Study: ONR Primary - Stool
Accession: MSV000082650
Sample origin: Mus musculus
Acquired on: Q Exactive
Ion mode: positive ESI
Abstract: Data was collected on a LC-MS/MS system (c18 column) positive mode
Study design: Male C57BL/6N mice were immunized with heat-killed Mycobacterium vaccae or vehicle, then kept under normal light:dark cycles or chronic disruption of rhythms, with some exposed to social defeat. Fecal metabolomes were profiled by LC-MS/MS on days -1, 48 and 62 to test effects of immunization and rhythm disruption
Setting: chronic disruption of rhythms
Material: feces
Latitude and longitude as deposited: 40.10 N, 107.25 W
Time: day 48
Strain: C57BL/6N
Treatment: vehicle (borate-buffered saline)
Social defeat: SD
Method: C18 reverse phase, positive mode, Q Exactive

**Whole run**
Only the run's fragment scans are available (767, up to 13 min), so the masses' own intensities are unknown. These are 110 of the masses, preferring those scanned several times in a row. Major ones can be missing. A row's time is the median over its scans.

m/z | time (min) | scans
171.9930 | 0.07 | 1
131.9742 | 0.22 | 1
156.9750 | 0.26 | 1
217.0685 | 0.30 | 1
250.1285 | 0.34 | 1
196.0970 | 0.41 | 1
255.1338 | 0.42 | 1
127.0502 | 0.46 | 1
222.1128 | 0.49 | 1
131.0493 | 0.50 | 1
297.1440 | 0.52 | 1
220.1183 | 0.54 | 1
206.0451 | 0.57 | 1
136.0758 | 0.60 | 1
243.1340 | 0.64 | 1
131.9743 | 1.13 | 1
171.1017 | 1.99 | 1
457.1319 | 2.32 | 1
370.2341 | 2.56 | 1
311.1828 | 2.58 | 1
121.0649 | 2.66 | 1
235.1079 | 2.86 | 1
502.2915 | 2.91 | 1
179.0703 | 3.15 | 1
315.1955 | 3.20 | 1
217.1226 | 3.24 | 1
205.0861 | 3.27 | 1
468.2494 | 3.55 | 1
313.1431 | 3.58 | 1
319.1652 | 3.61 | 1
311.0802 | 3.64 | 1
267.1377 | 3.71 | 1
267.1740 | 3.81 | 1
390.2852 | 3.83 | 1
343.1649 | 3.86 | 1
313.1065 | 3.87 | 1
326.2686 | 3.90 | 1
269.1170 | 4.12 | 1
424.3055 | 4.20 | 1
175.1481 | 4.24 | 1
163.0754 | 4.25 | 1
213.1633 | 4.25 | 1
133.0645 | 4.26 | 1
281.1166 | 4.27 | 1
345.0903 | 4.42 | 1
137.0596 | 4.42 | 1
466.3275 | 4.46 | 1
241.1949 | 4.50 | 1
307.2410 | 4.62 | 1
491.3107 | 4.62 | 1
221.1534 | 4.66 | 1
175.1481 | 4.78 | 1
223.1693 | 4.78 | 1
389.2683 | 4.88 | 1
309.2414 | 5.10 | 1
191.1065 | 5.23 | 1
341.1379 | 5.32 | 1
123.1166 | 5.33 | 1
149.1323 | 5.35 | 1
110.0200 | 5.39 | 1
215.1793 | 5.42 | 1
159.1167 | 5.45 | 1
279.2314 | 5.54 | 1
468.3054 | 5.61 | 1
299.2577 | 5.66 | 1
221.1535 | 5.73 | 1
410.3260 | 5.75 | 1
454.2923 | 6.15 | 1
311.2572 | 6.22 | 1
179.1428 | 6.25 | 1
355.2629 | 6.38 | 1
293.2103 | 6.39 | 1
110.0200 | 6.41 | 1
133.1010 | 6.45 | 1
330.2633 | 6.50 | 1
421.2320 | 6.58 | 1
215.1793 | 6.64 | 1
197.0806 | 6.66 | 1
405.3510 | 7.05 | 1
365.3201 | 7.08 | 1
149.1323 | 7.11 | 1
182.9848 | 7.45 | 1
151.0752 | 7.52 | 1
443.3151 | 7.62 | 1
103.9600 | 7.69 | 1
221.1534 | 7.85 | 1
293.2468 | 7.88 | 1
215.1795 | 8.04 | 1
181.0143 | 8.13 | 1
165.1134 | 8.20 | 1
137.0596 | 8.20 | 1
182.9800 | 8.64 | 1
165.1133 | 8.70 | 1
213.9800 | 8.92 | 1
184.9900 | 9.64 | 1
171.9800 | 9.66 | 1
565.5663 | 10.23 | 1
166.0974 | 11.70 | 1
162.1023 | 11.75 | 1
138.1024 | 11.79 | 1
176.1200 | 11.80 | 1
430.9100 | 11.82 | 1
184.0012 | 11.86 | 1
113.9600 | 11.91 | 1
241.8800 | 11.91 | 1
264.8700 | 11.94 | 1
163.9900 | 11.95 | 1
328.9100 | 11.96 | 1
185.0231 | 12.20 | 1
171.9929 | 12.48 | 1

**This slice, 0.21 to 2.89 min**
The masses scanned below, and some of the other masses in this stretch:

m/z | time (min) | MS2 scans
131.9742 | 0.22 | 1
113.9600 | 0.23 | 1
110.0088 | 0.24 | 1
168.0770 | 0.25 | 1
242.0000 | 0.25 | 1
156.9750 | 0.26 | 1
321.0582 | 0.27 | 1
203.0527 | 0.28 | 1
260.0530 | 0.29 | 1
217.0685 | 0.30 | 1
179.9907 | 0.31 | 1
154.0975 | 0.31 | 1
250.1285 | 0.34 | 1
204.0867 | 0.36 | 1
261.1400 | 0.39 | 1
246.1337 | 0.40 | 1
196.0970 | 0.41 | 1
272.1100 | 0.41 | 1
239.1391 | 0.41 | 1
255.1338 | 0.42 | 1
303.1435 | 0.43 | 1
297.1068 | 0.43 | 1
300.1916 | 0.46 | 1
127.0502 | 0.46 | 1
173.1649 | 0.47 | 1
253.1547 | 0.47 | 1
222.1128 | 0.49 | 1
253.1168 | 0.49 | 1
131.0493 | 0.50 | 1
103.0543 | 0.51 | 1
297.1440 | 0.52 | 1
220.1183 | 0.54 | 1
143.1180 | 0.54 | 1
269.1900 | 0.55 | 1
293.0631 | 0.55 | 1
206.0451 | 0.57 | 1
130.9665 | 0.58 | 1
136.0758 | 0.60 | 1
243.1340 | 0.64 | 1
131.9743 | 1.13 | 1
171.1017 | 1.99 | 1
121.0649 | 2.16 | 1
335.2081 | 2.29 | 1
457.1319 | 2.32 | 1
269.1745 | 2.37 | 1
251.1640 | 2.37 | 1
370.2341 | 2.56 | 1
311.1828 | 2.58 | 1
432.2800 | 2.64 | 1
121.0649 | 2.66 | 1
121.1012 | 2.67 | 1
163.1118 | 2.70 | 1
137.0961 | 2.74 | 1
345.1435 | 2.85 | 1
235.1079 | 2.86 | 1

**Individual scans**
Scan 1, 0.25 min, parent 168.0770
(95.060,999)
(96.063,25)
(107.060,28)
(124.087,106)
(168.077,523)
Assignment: Likely Spinacine, O=C(O)C1Cc2[nH]cnc2CN1 (C7H9N3O2, [M+H]+).
Candidates for C7H9N3O2 [M+H]+, with the chance of each:
  Spinacine, O=C(O)C1Cc2[nH]cnc2CN1, p=86%
  something else, p=14%

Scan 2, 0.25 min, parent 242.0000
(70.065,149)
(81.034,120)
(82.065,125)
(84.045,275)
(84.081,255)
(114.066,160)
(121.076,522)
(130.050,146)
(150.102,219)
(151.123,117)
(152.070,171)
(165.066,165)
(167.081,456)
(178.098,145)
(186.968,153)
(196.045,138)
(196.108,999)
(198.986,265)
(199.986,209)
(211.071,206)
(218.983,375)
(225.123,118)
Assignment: Reads as inorganic or metal-containing ion. This scan alone may not settle the call.

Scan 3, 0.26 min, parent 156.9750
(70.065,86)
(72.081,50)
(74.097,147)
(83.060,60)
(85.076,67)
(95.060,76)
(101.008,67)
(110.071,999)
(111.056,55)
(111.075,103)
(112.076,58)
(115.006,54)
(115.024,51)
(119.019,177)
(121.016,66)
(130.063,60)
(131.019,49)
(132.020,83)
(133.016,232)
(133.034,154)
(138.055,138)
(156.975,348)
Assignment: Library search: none. No formula scored well.

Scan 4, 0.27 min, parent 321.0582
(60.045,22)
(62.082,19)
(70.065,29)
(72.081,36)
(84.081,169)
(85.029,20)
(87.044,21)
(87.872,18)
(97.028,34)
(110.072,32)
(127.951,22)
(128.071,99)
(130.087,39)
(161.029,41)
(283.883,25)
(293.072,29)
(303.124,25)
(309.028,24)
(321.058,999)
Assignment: Reads as inorganic or metal-containing ion. This scan alone may not settle the call.

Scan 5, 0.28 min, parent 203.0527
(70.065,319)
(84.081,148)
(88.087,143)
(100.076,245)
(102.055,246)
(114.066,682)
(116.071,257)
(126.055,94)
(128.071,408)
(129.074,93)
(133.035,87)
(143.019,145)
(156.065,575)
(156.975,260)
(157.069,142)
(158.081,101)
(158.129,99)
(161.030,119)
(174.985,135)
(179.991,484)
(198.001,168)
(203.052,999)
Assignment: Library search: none. No formula scored well. Small ions: 126.055 C6H8NO2+.

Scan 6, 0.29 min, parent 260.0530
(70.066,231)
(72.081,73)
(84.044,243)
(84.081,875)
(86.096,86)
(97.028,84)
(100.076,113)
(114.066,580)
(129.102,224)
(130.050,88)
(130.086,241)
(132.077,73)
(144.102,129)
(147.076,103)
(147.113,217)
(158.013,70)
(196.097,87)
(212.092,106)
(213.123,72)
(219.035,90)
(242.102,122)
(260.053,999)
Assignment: Ion formula probably C6H15NO8P+. The call may need more than this one scan.
Candidates for C6H14NO8P [M+H]+, with the chance of each:
  glycero-3-phosphoserine, NC(COP(=O)(O)OCC(O)CO)C(=O)O, p=46%
  something else, p=54%

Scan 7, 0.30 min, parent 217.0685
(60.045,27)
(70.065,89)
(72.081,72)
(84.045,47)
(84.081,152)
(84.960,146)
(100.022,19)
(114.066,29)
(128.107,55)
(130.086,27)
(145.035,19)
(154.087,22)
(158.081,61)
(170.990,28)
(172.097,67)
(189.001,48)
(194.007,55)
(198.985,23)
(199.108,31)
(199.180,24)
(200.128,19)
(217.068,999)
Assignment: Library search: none. No formula scored well. Small ions: 84.045 C4H6NO+, 70.065 C4H8N+, 60.045 C2H6NO+.

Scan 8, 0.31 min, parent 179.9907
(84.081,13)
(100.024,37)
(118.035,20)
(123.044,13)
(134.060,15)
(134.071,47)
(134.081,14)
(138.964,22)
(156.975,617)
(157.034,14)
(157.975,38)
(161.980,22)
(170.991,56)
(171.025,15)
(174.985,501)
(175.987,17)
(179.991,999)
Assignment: Reads as inorganic or metal-containing ion.

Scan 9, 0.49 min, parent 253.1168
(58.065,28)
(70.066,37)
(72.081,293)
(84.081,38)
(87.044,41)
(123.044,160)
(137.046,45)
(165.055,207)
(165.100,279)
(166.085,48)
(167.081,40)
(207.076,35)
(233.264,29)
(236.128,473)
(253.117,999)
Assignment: Ion formula probably C10H18N2NaO4+.
Candidates for C10H18N2O4 [M+Na]+, with the chance of each:
  N,N'-Diacetyl-lysine, CC(=O)NCCCCC(NC(C)=O)C(=O)O, p=44%
  something else, p=56%

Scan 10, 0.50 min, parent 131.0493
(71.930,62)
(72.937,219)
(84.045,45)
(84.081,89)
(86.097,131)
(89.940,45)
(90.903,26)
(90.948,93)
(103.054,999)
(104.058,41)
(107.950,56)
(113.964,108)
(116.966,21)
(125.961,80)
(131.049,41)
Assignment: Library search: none. No formula scored well. Losses from the precursor: CO to 103.054. Small ions: 103.054 C8H7+, 84.081 C5H10N+.

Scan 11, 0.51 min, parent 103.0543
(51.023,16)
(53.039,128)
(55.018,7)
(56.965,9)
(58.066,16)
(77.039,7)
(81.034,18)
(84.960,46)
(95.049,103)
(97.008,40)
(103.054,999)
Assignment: The ion is C8H7+. This scan alone may not settle the call.

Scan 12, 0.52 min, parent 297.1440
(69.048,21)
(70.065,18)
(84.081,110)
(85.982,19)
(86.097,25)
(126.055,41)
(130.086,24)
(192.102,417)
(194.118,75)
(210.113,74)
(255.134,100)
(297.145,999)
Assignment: C14H21N2O5+; most likely C14H20N2O5 as [M+H]+. No structure assigned. Class: Carboxylic acids and derivatives.
Candidates for C14H20N2O5 [M+H]+, with the chance of each:
  CC(=O)NC(CCCCn1cc(O)c(=O)cc1C)C(=O)O (in silico), p=7%
  CC(=O)NC(CCCCn1ccc(=O)c(O)c1C)C(=O)O (in silico), p=5%
  CC(=O)NC(CCCCNCC(=O)c1ccco1)C(=O)O (in silico), p=4%
  something else, p=84%

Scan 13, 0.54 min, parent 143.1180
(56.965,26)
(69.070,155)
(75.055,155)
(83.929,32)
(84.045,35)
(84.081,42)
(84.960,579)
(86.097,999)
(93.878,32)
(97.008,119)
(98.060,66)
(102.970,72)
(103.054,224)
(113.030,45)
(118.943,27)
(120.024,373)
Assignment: C7H15N2O+; most likely C7H14N2O as [M+H]+. No structure assigned.

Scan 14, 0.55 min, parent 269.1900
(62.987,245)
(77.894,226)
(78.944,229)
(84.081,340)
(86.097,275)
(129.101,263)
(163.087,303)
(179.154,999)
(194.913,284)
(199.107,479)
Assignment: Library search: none. No formula scored well.

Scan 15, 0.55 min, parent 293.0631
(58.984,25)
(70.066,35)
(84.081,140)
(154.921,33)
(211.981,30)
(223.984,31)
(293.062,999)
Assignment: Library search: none. No formula scored well. Small ions: 84.081 C5H10N+, 70.066 C4H8N+.

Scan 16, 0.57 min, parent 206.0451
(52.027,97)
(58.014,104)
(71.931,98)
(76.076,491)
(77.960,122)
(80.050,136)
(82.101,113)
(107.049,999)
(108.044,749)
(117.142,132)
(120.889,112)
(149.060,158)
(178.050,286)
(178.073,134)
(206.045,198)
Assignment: Ion formula probably C10H8NO4+. This scan alone may not settle the call.
Candidates for C10H7NO4 [M+H]+, with the chance of each:
  xanthurenic acid, O=C(O)c1cc(O)c2cccc(O)c2n1, p=35%
  something else, p=65%

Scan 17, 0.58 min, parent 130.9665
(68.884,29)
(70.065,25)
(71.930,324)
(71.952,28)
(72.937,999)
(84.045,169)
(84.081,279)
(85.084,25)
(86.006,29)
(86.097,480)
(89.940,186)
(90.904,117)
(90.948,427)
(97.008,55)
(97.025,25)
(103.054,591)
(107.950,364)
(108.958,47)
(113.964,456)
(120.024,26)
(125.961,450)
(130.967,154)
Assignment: Reads as iron adduct ion (FeC2H5NO2+).

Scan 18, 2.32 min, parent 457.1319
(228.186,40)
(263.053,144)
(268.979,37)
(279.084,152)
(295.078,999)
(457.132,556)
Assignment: Fragments: 295.078 C12H16NaO7+, 279.084 C12H16NaO6+, 263.053 C11H12NaO6+. C18H26NaO12+; most likely C18H26O12 as [M+Na]+. No structure assigned.
Candidates for C18H26O12 [M+Na]+, with the chance of each:
  COC(=O)CC1C(C(=O)OC)=COC(OC2OC(CO)C(O)C(O)C2O)C1=CCO, p=40%
  something else, p=60%

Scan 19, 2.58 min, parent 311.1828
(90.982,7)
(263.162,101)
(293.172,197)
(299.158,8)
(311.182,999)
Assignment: Fragments: 293.172 C15H26NaO4+, 263.162 C14H24NaO3+. The ion is C15H28NaO5+.

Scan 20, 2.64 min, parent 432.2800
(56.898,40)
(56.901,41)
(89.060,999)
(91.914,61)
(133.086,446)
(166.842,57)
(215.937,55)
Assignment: The ion is C18H42NO10+.

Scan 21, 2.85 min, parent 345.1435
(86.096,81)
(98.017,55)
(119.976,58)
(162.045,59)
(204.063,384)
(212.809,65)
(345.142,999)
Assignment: Ion formula probably C16H22N2NaO5+. This scan alone may not settle the call.

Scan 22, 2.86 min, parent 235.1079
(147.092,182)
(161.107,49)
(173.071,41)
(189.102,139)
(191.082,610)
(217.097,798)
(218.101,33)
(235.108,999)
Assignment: [M+H]+ of C12H14N2O3; best candidate, uncertain: 4-(2-hydroxyethyl)-6,7-dimethyl-1H-quinoxaline-2,3-dione, Cc1cc2[nH]c(=O)c(=O)n(CCO)c2cc1C.
Candidates for C12H14N2O3 [M+H]+, with the chance of each:
  4-(2-hydroxyethyl)-6,7-dimethyl-1H-quinoxaline-2,3-dione, Cc1cc2[nH]c(=O)c(=O)n(CCO)c2cc1C, p=56%
  something else, p=44%

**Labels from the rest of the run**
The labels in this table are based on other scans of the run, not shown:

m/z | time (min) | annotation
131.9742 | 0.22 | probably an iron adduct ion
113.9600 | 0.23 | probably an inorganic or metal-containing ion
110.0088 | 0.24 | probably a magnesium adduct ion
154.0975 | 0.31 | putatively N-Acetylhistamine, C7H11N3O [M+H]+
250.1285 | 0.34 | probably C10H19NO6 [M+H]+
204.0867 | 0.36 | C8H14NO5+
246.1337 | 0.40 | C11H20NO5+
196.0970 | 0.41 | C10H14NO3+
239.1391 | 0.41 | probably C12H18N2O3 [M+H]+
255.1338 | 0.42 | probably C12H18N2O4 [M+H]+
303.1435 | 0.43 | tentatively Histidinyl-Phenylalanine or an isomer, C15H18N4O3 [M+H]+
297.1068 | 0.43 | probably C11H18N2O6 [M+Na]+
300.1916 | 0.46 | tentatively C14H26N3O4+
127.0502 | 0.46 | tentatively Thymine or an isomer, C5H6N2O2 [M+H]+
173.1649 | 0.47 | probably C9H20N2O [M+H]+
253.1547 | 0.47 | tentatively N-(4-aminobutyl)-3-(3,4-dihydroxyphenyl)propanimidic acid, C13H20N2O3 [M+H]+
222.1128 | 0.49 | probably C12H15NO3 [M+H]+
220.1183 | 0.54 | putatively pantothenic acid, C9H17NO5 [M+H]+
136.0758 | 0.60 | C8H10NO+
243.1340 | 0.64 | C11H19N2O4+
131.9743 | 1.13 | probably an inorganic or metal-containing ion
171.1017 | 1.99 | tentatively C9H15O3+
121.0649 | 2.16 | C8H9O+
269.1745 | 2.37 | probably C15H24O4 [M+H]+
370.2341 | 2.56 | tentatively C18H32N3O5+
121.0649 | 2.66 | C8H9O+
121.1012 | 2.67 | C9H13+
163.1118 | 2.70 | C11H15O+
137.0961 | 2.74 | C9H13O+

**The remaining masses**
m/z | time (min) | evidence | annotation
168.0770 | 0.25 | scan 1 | likely Spinacine, C7H9N3O2 [M+H]+
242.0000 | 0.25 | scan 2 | probably an inorganic or metal-containing ion
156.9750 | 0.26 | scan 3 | unknown
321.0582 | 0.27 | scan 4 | probably an inorganic or metal-containing ion
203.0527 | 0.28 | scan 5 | unknown
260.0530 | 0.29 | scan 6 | tentatively C6H15NO8P+
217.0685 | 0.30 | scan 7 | unknown
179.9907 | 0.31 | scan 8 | probably an inorganic or metal-containing ion
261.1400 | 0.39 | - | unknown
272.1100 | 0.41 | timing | probably [M+Na]+ of the molecule that gives 250.1285 (C10H19NO6)
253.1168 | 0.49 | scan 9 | tentatively C10H18N2NaO4+
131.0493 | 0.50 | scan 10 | unknown
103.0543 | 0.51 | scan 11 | probably C8H7+
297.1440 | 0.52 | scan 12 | probably C14H20N2O5 [M+H]+
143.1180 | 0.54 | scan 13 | probably C7H14N2O [M+H]+
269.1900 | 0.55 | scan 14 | unknown
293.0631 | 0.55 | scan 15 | unknown
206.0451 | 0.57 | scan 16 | tentatively C10H8NO4+
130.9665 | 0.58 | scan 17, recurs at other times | probably an iron adduct ion (perhaps background, or a peak's tail)
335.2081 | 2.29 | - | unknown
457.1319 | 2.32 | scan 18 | probably C18H26O12 [M+Na]+
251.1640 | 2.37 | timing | probably [M+H-H2O]+ of the molecule that gives 269.1745 (C15H24O4)
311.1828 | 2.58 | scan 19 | C15H28NaO5+
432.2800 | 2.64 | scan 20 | C18H42NO10+
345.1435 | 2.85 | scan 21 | tentatively C16H22N2NaO5+
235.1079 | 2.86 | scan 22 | tentatively 4-(2-hydroxyethyl)-6,7-dimethyl-1H-quinoxaline-2,3-dione, C12H14N2O3 [M+H]+

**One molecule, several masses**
- At 0.34 min, 2 masses probably come from one molecule, C10H19NO6: 250.1285 [M+H]+ and 272.1100 [M+Na]+.
- At 2.37 min, 2 masses probably come from one molecule, C15H24O4: 269.1745 [M+H]+ and 251.1640 [M+H-H2O]+.